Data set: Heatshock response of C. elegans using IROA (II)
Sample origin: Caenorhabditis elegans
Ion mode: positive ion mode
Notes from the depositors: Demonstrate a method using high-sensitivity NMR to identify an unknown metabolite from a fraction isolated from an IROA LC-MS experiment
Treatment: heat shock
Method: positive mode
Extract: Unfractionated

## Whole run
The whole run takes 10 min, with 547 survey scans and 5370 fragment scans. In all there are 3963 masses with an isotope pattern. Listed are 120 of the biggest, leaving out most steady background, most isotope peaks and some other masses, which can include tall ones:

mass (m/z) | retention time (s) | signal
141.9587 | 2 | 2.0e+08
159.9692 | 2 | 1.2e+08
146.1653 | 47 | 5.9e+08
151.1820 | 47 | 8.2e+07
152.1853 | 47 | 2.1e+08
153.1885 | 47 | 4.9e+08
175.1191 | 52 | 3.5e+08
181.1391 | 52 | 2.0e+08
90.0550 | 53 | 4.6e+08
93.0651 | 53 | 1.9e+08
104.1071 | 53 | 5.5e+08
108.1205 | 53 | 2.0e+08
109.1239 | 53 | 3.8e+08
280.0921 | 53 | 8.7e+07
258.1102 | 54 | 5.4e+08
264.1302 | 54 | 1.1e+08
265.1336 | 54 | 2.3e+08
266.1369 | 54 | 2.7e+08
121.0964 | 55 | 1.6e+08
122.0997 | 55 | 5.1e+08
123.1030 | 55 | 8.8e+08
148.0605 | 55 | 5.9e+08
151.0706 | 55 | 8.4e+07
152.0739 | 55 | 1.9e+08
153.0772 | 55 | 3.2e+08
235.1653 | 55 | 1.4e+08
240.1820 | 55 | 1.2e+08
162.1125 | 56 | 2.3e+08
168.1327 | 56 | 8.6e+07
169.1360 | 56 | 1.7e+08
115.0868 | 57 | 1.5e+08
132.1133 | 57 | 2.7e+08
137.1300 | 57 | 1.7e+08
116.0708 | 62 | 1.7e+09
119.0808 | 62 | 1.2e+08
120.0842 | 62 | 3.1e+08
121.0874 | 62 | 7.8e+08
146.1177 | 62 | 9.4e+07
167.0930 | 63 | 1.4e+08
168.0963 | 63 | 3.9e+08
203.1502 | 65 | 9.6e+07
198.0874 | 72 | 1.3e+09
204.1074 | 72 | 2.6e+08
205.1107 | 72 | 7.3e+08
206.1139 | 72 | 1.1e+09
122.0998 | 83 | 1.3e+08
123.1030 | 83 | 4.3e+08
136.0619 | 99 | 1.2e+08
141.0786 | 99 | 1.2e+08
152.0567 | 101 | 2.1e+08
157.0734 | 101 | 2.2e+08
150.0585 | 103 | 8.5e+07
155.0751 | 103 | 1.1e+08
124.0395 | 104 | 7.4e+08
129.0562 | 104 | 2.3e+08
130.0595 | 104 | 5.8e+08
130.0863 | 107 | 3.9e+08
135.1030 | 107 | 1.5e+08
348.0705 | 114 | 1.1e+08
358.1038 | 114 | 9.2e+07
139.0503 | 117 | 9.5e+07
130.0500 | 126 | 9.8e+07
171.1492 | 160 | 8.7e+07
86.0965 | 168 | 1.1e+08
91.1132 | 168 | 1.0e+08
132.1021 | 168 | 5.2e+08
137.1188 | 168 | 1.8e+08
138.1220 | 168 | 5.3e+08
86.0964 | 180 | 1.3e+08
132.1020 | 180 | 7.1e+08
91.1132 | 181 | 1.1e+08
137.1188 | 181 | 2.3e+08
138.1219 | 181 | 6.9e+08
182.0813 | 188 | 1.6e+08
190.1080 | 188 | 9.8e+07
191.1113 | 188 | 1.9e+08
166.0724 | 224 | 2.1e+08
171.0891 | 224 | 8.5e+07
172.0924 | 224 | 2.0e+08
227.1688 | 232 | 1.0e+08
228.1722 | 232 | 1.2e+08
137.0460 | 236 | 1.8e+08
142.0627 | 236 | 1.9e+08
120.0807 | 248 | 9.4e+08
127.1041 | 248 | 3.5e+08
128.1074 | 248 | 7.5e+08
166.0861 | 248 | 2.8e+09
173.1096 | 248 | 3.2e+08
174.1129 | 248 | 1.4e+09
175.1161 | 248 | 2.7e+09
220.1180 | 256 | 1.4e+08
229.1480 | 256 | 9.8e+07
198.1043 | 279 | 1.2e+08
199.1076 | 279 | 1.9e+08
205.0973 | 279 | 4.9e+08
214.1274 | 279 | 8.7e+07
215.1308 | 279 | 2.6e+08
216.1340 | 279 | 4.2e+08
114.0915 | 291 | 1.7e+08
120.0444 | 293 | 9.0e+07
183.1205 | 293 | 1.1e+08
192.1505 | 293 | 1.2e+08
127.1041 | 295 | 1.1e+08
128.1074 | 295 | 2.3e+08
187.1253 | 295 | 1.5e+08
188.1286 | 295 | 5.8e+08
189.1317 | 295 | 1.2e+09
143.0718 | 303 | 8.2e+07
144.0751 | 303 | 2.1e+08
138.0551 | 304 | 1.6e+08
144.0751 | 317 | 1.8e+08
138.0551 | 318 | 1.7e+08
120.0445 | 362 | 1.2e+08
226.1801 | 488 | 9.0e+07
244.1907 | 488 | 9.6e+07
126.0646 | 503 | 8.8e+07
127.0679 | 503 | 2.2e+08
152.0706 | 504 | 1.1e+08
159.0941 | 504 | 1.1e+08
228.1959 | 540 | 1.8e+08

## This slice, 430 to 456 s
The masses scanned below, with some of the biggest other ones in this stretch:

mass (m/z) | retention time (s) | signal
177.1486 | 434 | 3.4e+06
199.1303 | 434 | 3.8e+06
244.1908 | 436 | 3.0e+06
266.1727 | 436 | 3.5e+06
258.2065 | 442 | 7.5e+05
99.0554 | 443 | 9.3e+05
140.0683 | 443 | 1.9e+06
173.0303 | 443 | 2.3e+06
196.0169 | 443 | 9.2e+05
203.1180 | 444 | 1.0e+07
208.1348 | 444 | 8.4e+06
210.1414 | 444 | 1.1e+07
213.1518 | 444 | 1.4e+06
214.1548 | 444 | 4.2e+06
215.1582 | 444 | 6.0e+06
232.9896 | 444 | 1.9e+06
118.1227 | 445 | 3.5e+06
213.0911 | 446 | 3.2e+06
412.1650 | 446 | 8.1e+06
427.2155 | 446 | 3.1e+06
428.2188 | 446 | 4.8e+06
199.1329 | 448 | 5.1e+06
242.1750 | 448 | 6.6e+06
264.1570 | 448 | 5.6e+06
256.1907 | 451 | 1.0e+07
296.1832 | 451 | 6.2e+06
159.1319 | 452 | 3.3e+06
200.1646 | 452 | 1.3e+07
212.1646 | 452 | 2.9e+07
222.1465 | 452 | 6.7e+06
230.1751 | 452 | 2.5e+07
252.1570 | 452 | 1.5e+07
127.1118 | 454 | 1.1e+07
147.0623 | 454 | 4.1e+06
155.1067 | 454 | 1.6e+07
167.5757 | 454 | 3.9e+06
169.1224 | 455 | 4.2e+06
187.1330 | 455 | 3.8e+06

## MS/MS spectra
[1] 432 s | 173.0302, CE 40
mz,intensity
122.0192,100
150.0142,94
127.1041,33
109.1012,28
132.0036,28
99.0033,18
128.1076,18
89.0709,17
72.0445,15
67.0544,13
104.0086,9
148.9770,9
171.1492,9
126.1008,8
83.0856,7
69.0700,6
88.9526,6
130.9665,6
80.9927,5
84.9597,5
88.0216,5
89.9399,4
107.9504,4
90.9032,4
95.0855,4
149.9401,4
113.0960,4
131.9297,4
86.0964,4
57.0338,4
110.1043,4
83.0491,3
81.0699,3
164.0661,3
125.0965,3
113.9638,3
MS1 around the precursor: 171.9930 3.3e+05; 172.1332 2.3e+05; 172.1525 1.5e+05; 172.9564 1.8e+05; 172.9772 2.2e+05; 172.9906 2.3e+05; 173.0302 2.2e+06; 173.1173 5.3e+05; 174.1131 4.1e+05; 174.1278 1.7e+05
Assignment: No confident match or formula.

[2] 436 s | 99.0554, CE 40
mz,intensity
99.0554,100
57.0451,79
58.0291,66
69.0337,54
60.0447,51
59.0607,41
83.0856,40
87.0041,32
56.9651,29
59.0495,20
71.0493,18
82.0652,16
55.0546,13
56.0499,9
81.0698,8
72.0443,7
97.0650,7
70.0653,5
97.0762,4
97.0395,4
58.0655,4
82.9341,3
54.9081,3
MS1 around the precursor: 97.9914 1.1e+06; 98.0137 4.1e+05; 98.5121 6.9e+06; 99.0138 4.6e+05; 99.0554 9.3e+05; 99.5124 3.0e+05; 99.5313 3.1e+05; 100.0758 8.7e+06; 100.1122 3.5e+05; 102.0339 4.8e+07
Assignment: Composition C4H7N2O+; not identified further.
Peak formulas, by exact mass: 99.0554 = C4H7N2O+ precursor | 72.0443 = C3H6NO+ (loss of HCN) | 60.0447 = C2H6NO+ (loss of C2HN) | 58.0291 = C2H4NO+ (loss of C2H3N) | 57.0451 = C2H5N2+ (loss of C2H2O) | 56.0499 = C3H6N+ (loss of HNCO)

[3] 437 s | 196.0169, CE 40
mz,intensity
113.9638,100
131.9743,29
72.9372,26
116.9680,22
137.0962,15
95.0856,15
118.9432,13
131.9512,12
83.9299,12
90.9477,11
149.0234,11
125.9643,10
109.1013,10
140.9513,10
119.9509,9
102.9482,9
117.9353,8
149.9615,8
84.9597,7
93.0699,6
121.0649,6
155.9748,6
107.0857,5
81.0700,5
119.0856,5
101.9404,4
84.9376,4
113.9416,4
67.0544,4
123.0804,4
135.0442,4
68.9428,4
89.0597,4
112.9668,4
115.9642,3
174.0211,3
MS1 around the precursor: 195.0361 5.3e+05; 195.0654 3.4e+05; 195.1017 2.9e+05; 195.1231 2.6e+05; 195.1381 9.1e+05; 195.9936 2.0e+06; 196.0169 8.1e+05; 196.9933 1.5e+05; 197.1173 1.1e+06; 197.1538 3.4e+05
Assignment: Likely inorganic or metal-containing ion. The spectrum may be mixed.

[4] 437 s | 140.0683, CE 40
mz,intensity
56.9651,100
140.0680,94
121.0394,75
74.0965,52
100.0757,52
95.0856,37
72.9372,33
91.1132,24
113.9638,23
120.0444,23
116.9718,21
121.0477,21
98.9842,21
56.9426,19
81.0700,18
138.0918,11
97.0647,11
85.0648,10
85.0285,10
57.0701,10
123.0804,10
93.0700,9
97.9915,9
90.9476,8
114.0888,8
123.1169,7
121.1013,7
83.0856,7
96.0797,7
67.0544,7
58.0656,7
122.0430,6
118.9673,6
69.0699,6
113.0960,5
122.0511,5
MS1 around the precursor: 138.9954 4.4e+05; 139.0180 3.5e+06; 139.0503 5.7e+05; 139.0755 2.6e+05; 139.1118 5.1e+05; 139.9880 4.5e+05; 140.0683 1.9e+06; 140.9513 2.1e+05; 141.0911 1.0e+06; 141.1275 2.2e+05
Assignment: Composition C5H11NNaO2+; not identified further. Another ion of the same compound would help confirm this. Much of the strong signal is not assigned to this ion.

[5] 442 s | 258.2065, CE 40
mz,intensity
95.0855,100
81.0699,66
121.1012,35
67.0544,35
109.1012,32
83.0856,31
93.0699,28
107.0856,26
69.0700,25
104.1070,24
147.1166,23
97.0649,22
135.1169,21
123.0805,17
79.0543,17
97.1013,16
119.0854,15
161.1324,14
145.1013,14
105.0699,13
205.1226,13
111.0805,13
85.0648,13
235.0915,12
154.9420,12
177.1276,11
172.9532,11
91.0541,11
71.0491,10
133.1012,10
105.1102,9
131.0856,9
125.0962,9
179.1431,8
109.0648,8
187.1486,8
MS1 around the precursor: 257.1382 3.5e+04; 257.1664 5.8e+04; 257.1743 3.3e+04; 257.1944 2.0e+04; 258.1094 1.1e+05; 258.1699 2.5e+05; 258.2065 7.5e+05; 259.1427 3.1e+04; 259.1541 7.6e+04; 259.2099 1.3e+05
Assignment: Composition C14H28NO3+; not identified further.
Peak formulas, by exact mass: 187.1486 = C14H19+ | 179.1431 = C12H19O+ | 177.1276 = C12H17O+ | 161.1324 = C12H17+ | 147.1166 = C11H15+ | 145.1013 = C11H13+ | 135.1169 = C10H15+ | 133.1012 = C10H13+ | 131.0856 = C10H11+ | 125.0962 = C8H13O+ (loss of C6H15NO2) | 123.0805 = C8H11O+ | 121.1012 = C9H13+ | 119.0854 = C9H11+ | 111.0805 = C7H11O+ (loss of C7H17NO2) | 109.1012 = C8H13+ (loss of C6H15NO3) | 109.0648 = C7H9O+ | 107.0856 = C8H11+ | 105.0699 = C8H9+ | 97.1013 = C7H13+ (loss of C7H15NO3) | 97.0649 = C6H9O+ (loss of C8H19NO2) | 95.0855 = C7H11+ (loss of C7H17NO3) | 93.0699 = C7H9+ | 91.0541 = C7H7+ | 85.0648 = C5H9O+ (loss of C9H19NO2) | 83.0856 = C6H11+ (loss of C8H17NO3) | 81.0699 = C6H9+ (loss of C8H19NO3) | 79.0543 = C6H7+ | 71.0491 = C4H7O+ (loss of C10H21NO2) | 69.0700 = C5H9+ (loss of C9H19NO3) | 67.0544 = C5H7+ (loss of C9H21NO3)

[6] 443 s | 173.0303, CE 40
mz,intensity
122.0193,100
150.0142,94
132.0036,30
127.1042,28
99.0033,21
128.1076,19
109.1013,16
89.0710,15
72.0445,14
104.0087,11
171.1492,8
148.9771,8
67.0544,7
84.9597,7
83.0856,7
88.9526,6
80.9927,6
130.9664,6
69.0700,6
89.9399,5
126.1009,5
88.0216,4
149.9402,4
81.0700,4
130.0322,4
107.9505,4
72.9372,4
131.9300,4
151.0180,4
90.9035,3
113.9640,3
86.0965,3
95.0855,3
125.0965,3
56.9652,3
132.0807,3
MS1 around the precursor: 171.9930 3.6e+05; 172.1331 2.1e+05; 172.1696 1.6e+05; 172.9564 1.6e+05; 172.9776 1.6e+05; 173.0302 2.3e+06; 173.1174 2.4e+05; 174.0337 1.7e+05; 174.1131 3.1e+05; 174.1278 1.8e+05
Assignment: No confident match or formula.

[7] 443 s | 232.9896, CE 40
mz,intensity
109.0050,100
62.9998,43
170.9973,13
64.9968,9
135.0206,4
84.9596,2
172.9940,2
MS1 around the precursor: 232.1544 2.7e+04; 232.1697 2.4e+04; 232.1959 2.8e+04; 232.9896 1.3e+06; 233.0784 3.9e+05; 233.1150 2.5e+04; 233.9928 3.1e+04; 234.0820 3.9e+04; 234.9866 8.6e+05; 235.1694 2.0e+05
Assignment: Best ion formula, uncertain: C6H12Cl2O3P+.
Structure candidates for C6H11Cl2O3P [M+H]+, most likely first: 1-chloro-2-[2-chloroethoxy(ethenyl)phosphoryl]oxyethane, C=CP(=O)(OCCCl)OCCCl, p=0.35 | not listed, p=0.65

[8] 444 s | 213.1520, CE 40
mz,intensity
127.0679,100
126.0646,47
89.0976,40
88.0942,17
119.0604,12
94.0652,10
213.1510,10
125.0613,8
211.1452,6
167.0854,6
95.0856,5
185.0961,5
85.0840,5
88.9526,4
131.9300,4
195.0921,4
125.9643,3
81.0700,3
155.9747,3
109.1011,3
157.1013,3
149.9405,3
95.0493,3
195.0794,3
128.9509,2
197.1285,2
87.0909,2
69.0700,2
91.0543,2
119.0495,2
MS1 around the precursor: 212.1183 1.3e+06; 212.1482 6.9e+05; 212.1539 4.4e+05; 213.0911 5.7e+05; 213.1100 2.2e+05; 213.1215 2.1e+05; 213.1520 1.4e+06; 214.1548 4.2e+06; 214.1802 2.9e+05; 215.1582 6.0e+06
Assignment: Unassigned.

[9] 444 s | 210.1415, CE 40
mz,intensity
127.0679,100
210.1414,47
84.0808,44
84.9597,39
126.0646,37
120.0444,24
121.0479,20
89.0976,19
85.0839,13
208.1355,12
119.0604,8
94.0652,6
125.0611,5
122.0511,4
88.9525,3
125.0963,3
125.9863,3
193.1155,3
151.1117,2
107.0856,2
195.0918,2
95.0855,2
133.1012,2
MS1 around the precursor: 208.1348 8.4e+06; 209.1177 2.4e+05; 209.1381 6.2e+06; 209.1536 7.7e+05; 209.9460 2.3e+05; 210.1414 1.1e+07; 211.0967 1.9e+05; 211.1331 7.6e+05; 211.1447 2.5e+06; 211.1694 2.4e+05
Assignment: Unknown.

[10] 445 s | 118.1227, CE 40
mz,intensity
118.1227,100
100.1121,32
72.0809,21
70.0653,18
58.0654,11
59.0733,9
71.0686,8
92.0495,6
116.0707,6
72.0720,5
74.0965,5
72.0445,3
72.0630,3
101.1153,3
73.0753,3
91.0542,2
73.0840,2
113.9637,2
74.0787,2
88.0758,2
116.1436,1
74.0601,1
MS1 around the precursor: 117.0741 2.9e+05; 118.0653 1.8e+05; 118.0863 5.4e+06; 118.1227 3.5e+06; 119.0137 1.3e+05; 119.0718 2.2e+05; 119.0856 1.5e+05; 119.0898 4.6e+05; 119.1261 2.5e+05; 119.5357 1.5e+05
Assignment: Tentatively N,N-Diethylethanolamine, CCN(CC)CCO (C6H15NO, [M+H]+). The spectrum may be mixed.
Peak formulas, by exact mass: 118.1227 = C6H16NO+ precursor | 100.1121 = C6H14N+ (loss of H2O) | 88.0758 = C4H10NO+ (loss of C2H6) | 74.0965 = C4H12N+ (loss of C2H4O) | 72.0809 = C4H10N+ (loss of C2H6O) | 70.0653 = C4H8N+ | 58.0654 = C3H8N+ (loss of C3H8O)
Structure candidates for C6H15NO [M+H]+, most likely first: N,N-Diethylethanolamine, CCN(CC)CCO, p=0.61 | not listed, p=0.39

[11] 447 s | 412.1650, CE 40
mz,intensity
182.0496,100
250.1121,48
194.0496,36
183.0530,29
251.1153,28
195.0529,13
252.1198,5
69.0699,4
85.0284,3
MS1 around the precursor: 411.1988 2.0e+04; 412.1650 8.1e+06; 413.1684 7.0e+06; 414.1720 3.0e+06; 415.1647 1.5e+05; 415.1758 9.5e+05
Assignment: Neutral losses: C6H10O5 to 250.1121.

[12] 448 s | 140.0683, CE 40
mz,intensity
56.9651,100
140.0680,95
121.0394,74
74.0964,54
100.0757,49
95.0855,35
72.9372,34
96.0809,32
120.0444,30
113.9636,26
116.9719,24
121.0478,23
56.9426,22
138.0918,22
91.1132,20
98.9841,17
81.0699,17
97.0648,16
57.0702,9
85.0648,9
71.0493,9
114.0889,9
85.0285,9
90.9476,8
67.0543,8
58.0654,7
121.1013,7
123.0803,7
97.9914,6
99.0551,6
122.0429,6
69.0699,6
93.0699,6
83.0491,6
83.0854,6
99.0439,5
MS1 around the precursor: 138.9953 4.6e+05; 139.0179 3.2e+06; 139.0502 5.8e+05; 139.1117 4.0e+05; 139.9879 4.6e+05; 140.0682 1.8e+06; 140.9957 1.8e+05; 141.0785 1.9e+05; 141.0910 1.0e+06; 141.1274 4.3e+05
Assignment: Composition C5H11NNaO2+; not identified further. Another ion of the same compound would help confirm this. Much of the strong signal is not assigned to this ion.

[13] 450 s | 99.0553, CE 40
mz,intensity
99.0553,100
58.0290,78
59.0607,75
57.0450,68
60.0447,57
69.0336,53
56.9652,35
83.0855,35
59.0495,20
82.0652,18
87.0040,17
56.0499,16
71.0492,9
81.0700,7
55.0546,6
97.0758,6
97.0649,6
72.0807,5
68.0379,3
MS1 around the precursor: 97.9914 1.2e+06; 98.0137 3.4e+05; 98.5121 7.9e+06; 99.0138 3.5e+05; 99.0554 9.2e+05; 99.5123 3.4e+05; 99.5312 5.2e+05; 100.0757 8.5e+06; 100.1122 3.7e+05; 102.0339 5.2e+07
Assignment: Composition C4H7N2O+; not identified further.
Peak formulas, by exact mass: 99.0553 = C4H7N2O+ precursor | 60.0447 = C2H6NO+ (loss of C2HN) | 58.0290 = C2H4NO+ (loss of C2H3N) | 57.0450 = C2H5N2+ (loss of C2H2O) | 56.0499 = C3H6N+ (loss of HNCO)

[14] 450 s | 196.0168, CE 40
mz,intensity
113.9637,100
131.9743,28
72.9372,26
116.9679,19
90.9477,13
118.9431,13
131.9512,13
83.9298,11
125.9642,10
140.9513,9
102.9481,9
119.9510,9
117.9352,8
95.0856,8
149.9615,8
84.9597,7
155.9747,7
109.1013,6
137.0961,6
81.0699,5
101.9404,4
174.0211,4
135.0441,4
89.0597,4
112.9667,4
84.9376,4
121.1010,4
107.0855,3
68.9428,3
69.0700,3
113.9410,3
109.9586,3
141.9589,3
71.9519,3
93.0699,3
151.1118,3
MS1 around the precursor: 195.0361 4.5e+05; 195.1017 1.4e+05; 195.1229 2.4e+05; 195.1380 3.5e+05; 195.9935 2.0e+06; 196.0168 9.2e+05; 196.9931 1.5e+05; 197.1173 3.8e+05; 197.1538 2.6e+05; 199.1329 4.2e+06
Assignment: Likely inorganic or metal-containing ion. The spectrum may be mixed.

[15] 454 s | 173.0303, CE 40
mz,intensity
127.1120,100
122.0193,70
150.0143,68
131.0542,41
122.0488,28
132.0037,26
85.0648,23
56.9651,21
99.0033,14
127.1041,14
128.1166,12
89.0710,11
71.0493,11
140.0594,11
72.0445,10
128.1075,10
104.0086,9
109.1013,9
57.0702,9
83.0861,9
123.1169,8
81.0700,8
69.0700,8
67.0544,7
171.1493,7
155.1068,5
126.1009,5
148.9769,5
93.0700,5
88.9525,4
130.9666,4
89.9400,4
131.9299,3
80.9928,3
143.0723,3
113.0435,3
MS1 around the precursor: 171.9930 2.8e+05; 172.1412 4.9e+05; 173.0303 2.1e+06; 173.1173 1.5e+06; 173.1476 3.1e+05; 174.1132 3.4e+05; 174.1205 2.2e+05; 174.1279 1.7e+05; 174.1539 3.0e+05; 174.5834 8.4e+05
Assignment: No annotation. The spectrum may be mixed.

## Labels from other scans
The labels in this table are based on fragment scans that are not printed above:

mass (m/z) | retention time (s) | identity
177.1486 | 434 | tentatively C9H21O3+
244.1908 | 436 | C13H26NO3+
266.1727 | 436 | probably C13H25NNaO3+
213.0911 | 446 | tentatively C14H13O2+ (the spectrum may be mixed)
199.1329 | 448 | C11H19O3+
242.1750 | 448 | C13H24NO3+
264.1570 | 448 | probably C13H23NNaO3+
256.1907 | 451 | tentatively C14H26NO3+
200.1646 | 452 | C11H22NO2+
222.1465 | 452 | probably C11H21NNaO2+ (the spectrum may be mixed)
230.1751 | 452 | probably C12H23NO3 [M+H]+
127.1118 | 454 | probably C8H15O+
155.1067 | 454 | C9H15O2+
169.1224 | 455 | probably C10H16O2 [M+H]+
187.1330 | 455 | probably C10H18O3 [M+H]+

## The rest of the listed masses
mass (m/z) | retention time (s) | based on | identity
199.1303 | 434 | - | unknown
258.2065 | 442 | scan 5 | C14H28NO3+
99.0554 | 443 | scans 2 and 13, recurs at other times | C4H7N2O+ (perhaps background, or a peak's tail)
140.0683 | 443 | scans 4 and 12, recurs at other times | probably C5H11NNaO2+ (the spectrum may be mixed) (perhaps background, or a peak's tail)
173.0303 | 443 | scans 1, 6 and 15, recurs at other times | unknown (perhaps background, or a peak's tail)
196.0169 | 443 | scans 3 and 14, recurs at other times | probably an inorganic or metal-containing ion (perhaps background, or a peak's tail)
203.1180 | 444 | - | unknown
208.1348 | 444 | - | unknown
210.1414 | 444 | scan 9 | unknown
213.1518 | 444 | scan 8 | unknown
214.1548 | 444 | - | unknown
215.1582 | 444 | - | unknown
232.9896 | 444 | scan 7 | tentatively C6H12Cl2O3P+
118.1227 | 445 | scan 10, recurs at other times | tentatively N,N-Diethylethanolamine, C6H15NO [M+H]+ (the spectrum may be mixed), usually a lab contaminant (perhaps background, or a peak's tail)
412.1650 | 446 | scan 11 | unknown
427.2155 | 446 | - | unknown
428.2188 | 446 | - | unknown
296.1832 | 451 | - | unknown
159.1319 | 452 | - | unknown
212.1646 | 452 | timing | probably [M+H-H2O]+ of the molecule that gives 230.1751 (C12H23NO3)
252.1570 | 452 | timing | probably [M+Na]+ of the molecule that gives 230.1751 (C12H23NO3)
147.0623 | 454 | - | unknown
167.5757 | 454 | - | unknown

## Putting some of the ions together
- At 452 s, 3 masses probably come from one molecule, C12H23NO3: 230.1751 [M+H]+, 252.1570 [M+Na]+ and 212.1646 [M+H-H2O]+.